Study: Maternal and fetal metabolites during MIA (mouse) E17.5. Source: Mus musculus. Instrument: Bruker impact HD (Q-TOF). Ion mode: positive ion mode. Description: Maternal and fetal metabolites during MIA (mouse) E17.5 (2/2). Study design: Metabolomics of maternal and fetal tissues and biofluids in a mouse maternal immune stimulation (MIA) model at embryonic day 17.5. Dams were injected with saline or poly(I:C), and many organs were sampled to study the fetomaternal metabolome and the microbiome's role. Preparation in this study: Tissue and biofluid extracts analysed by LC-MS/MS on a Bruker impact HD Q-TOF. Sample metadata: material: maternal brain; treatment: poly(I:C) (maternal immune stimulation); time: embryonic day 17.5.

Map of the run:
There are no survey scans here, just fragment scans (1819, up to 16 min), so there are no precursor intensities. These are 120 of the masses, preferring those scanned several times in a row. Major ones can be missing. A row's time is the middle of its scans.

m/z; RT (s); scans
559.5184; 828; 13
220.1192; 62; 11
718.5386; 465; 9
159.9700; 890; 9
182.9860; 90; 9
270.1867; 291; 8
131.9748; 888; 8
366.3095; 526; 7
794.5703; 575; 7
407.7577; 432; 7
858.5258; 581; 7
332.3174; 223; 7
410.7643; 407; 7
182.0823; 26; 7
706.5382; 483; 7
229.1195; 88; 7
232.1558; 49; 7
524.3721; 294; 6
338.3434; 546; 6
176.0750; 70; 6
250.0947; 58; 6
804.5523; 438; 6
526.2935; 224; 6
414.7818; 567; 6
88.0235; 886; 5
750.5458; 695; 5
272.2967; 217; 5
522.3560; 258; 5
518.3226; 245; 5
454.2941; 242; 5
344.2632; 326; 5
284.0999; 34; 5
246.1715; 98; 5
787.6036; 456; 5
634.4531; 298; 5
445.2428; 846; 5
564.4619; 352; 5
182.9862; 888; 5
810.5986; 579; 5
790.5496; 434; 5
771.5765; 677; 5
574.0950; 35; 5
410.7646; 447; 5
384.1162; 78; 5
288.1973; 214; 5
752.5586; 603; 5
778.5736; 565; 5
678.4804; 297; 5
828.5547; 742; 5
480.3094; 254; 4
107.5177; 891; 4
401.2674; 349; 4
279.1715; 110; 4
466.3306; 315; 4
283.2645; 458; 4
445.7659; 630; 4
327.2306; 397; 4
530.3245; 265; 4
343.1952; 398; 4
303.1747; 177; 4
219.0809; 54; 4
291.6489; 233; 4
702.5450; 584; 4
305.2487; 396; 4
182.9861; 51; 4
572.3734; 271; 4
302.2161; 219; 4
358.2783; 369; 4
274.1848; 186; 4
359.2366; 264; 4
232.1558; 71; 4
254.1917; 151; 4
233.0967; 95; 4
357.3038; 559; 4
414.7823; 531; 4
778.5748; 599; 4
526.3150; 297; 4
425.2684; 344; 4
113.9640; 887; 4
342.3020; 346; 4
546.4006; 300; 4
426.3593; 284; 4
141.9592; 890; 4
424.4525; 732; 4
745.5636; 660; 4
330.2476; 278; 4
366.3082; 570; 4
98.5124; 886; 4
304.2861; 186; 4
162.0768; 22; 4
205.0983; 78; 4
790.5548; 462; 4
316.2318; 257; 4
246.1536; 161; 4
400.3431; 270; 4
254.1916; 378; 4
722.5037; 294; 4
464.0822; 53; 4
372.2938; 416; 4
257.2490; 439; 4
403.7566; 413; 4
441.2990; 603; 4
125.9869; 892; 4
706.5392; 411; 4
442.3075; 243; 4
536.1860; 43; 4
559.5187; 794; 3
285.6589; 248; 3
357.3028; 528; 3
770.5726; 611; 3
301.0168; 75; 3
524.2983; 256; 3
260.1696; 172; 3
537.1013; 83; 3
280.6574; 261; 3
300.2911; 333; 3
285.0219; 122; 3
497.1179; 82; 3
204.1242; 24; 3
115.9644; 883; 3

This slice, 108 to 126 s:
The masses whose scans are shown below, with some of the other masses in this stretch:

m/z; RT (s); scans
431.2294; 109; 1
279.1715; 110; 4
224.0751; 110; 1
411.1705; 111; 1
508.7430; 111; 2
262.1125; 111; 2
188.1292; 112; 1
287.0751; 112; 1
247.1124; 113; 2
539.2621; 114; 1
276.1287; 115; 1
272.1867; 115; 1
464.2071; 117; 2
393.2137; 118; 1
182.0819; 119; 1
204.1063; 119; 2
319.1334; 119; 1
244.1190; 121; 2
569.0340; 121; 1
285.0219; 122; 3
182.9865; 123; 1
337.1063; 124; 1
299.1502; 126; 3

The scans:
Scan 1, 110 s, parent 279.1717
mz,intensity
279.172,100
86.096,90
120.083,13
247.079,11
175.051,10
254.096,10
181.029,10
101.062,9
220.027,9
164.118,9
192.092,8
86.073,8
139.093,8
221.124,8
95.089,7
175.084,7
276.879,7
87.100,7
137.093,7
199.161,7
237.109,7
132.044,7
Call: Peaks explained: 137.093 C4H13N2O3+, 132.044 C8H6NO+, 86.096 C5H12N+. Likely formula C15H22N2O3 ([M+H]+, ion C15H23N2O3+). Estimated probability 0.82.

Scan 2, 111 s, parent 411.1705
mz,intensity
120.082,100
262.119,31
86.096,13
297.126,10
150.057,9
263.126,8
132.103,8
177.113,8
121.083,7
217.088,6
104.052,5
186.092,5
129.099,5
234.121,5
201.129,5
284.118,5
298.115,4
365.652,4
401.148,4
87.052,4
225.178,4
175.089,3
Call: Peaks explained: 262.119 C13H16N3O3+, 86.096 C5H12N+. Ion formula probably C18H27N4O5S+.

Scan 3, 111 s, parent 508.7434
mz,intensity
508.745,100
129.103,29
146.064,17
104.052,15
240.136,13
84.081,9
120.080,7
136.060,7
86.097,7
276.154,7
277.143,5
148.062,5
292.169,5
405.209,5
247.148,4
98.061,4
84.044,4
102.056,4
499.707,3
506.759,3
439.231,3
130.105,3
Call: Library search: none. No confident formula. By mass alone: 129.103 C6H13N2O+, 98.061 C5H8NO+, 86.097 C5H12N+, 84.081 C5H10N+, 84.044 C4H6NO+. Often a marker: 86.097 (leucine or isoleucine immonium), 84.081 (lysine or pipecolate immonium); isomers are possible.

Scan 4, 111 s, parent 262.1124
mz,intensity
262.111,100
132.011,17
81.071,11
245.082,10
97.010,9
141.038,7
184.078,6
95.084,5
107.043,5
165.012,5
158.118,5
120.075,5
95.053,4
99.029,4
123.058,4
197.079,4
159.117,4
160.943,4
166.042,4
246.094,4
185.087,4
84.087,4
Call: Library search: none. No confident formula. By mass alone: 159.117 C12H15+.

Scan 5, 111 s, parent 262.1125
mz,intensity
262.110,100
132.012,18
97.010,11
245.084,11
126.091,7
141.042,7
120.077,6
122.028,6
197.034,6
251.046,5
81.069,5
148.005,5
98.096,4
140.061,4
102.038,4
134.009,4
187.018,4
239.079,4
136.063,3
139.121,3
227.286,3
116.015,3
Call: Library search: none. Ranked ion formulas (unconfirmed): C11H20NO4S+, score 0.12. Mass differences fit NH3 to 245.084.

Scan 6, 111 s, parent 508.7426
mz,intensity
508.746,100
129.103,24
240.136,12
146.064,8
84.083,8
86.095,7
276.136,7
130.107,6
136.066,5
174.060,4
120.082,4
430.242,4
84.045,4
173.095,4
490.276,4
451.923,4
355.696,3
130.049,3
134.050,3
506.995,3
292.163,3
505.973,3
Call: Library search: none. No confident formula. By mass alone: 129.103 C6H13N2O+, 120.082 C8H10N+, 86.095 C5H12N+, 84.045 C4H6NO+. Often a marker: 120.082 (phenylalanine immonium), 86.095 (leucine or isoleucine immonium), 84.045 (glutamate or glutamine fragment); isomers are possible.

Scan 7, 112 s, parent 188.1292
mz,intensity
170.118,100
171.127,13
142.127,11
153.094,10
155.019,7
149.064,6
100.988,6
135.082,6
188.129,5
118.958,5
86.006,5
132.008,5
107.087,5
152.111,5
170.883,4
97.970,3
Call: Likely formula C9H17NO3 ([M+H]+, ion C9H18NO3+). Estimated probability 0.94.
Possible structures for C9H17NO3 [M+H]+ (probability):
8-amino-7-oxononanoic acid, CC(N)C(=O)CCCCCC(=O)O: 13%
something else: 87%

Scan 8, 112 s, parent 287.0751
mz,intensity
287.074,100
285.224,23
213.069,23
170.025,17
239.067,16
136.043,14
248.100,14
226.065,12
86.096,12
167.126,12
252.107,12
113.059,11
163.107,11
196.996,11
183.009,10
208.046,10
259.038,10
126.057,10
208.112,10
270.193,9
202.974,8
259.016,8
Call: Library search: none. No confident formula. By mass alone: 86.096 C5H12N+. Often a marker: 86.096 (leucine or isoleucine immonium); isomers are possible.

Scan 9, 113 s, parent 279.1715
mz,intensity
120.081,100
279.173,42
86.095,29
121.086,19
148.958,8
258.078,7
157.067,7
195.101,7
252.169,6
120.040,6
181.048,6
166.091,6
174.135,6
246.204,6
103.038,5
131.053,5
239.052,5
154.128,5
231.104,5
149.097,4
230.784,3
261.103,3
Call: Likely formula C15H22N2O3 ([M+H]+, ion C15H23N2O3+). A better scan would help confirm this. Estimated probability 0.77.

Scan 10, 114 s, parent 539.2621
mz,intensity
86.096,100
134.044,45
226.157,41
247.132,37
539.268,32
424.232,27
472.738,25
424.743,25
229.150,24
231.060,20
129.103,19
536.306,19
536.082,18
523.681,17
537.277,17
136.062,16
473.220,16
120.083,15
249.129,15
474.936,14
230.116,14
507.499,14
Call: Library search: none. No confident formula. By mass alone: 129.103 C6H13N2O+, 86.096 C5H12N+. Often a marker: 86.096 (leucine or isoleucine immonium); isomers are possible.

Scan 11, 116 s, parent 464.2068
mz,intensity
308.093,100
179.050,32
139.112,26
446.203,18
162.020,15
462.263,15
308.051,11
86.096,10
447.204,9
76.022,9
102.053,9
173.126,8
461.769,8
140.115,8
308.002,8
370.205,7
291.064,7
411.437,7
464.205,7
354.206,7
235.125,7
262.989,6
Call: Fragment formulas: 291.064 C10H15N2O6S+, 235.125 C13H19N2S+, 179.050 C13H7O+, 139.112 C9H15O+, 86.096 C5H12N+, 76.022 C2H6NS+. Likely 4-hydroxynonenal glutathione, CCCCCC(O)C(CC=O)SCC(NC(=O)CCC(N)C(=O)O)C(=O)NCC(=O)O or a close isomer (C19H33N3O8S, [M+H]+). Estimated probability 0.74.
Possible structures for C19H33N3O8S [M+H]+ (probability):
4-hydroxynonenal glutathione, CCCCCC(O)C(CC=O)SCC(NC(=O)CCC(N)C(=O)O)C(=O)NCC(=O)O: 34%
GSHNA, CCCCCC1OC(O)CC1SCC(NC(=O)CCC(N)C(=O)O)C(=O)NCC(=O)O: 20%
something else: 46%

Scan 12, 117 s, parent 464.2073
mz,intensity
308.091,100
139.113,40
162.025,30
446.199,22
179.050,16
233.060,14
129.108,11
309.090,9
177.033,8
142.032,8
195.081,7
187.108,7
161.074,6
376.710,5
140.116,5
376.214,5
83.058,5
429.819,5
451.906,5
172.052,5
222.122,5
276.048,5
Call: Assigned product ions: 308.091 C10H18N3O6S+, 187.108 C8H15N2O3+, 179.050 C13H7O+, 161.074 C6H13N2OS+, 142.032 C6H8NOS+, 139.113 C9H15O+. Likely 4-hydroxynonenal glutathione, CCCCCC(O)C(CC=O)SCC(NC(=O)CCC(N)C(=O)O)C(=O)NCC(=O)O or a close isomer (C19H33N3O8S, [M+H]+). Estimated probability 0.79. Likely class: Carboxylic acids and derivatives.

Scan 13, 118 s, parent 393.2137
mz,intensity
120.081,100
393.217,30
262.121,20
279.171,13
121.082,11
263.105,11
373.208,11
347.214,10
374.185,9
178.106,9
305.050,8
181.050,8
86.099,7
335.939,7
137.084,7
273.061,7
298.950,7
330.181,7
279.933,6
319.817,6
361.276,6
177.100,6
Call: Peaks explained: 330.181 C18H24N3O3+, 279.171 C15H23N2O3+, 120.081 C8H10N+. Ion formula probably C19H29N4O5+. Estimated probability 0.55.
Possible structures for C19H28N4O5 [M+H]+ (probability):
CC(C)CC(NC(=O)C(Cc1ccccc1)NC(=O)CNC(=O)CN)C(=O)O: 22%
Phe-Asn-Ile, CCC(C)C(NC(=O)C(CC(N)=O)NC(=O)C(N)Cc1ccccc1)C(=O)O: 4%
something else: 74%

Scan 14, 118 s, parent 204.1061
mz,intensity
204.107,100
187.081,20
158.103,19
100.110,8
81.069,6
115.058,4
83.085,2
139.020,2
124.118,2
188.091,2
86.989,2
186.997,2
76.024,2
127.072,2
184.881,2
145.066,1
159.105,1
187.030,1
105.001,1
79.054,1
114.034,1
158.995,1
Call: Ion formula probably C9H18NO2S+. A better scan would help confirm this.

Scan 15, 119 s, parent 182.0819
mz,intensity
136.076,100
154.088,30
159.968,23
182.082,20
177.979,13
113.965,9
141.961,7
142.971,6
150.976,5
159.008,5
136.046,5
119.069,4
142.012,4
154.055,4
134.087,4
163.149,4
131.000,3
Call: Likely formula C9H11NO3 ([M+H]+, ion C9H12NO3+). A better scan would help confirm this. Estimated probability 0.75.
Possible structures for C9H11NO3 [M+H]+ (probability):
3-Hydroxyphenylalanine, NC(Cc1cccc(O)c1)C(=O)O: 11%
something else: 89%

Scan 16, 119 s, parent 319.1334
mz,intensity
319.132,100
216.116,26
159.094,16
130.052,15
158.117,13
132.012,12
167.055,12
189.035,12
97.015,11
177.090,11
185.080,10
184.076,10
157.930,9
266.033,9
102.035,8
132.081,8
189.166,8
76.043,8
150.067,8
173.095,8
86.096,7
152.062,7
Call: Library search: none. No confident formula. By mass alone: 132.081 C9H10N+, 102.035 C7H4N+, 86.096 C5H12N+.

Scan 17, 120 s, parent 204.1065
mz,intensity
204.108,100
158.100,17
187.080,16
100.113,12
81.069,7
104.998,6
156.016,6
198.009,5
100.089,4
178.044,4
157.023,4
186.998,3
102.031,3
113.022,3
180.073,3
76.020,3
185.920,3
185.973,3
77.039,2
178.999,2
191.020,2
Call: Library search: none. Ranked ion formulas (unconfirmed): C9H18NO2S+, score 0.72. The first would be C9H17NO2S as [M+H]+. Mass differences fit NH3 to 187.080, CH2O2 to 158.100. By mass alone: 100.113 C6H14N+.

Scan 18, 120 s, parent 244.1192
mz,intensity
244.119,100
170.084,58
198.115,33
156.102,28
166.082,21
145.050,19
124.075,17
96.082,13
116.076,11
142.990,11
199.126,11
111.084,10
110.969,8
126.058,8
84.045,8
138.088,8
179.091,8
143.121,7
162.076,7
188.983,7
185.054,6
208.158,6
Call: Fragments: 179.091 C7H15O5+, 162.076 C6H12NO4+, 156.102 C8H14NO2+, 145.050 C6H9O4+, 124.075 C7H10NO+, 84.045 C4H6NO+. Ion formula probably C11H18NO5+.

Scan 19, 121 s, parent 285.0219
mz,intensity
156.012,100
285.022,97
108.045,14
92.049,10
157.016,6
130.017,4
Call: Peaks explained: 156.012 C6H6NO2S+, 108.045 C6H6NO+, 92.049 C6H6N+. Tentatively Sulfachloropyridazine, Nc1ccc(S(=O)(=O)Nc2ccc(Cl)nn2)cc1 (C10H9ClN4O2S, [M+H]+). Estimated probability 0.59.
Possible structures for C10H9ClN4O2S [M+H]+ (probability):
Sulfachloropyridazine, Nc1ccc(S(=O)(=O)Nc2ccc(Cl)nn2)cc1: 59%
Sulfaclozine, Nc1ccc(S(=O)(=O)Nc2cncc(Cl)n2)cc1: 4%
something else: 37%

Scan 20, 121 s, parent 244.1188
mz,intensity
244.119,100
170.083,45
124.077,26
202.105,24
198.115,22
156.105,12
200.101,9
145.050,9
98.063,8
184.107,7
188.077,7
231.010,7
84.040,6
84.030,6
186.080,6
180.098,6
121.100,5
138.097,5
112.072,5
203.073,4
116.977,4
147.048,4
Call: Ion formula probably C11H18NO5+. A better scan would help confirm this.

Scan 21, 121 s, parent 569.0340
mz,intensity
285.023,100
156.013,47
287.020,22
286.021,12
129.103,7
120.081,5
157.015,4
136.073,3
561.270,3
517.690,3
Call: Comes out with scan 19, and the two masses fit one molecule, C10H9ClN4O2S, as [M+H]+ there and [2M+H]+ here. So this ion is probably C20H19Cl2N8O4S2+.

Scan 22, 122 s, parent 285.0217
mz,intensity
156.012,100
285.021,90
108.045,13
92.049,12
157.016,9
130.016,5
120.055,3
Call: Peaks explained: 156.012 C6H6NO2S+, 130.016 C4H5ClN3+, 108.045 C6H6NO+, 92.049 C6H6N+. The ion is C10H10ClN4O2S+. Estimated probability 1.00. Likely class: Benzene and substituted derivatives.

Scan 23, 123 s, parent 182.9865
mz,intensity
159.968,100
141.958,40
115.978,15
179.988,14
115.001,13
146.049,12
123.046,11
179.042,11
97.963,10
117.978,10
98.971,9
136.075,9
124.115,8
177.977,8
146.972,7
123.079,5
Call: Likely inorganic or metal-containing ion. Estimated probability 0.80.

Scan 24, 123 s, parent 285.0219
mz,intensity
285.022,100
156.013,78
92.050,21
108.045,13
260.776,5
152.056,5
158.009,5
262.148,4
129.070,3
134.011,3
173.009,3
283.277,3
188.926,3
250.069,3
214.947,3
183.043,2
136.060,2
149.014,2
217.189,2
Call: Fragment formulas: 108.045 C6H6NO+, 92.050 C6H6N+. Tentatively Sulfachloropyridazine, Nc1ccc(S(=O)(=O)Nc2ccc(Cl)nn2)cc1 (C10H9ClN4O2S, [M+H]+).

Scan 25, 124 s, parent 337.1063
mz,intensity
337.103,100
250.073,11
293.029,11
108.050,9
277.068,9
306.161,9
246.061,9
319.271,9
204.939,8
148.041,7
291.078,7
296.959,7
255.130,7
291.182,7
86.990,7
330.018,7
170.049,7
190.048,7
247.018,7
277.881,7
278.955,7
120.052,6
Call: Ion formula probably C15H22KO6+. Another ion of the same compound would help confirm this.

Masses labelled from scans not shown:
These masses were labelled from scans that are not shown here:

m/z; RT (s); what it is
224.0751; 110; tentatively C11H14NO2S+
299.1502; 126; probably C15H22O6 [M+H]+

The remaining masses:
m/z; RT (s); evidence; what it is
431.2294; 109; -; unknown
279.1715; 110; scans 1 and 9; probably C15H22N2O3 [M+H]+
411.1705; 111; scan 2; tentatively C18H27N4O5S+
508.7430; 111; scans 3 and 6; unknown
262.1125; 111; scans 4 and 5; unknown
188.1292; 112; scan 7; probably C9H17NO3 [M+H]+
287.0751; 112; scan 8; unknown
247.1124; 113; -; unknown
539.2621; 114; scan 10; unknown
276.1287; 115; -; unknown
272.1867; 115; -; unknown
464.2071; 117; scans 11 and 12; likely 4-hydroxynonenal glutathione or an isomer, C19H33N3O8S [M+H]+
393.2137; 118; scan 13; tentatively C19H29N4O5+
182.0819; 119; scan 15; probably C9H11NO3 [M+H]+
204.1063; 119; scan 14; tentatively C9H18NO2S+
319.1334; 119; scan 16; unknown
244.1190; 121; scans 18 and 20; tentatively C11H18NO5+
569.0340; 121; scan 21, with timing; probably [2M+H]+ of the molecule that gives 285.0219 (tentatively Sulfachloropyridazine), often an added standard
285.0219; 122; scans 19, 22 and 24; tentatively Sulfachloropyridazine, C10H9ClN4O2S [M+H]+, often an added standard
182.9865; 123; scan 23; probably an inorganic or metal-containing ion
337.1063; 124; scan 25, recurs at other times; tentatively C15H22KO6+ (perhaps background, or a peak's tail)

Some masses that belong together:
- At 122 s, 2 masses probably come from one molecule, tentatively Sulfachloropyridazine (C10H9ClN4O2S), often an added standard: 285.0219 [M+H]+ and 569.0340 [2M+H]+.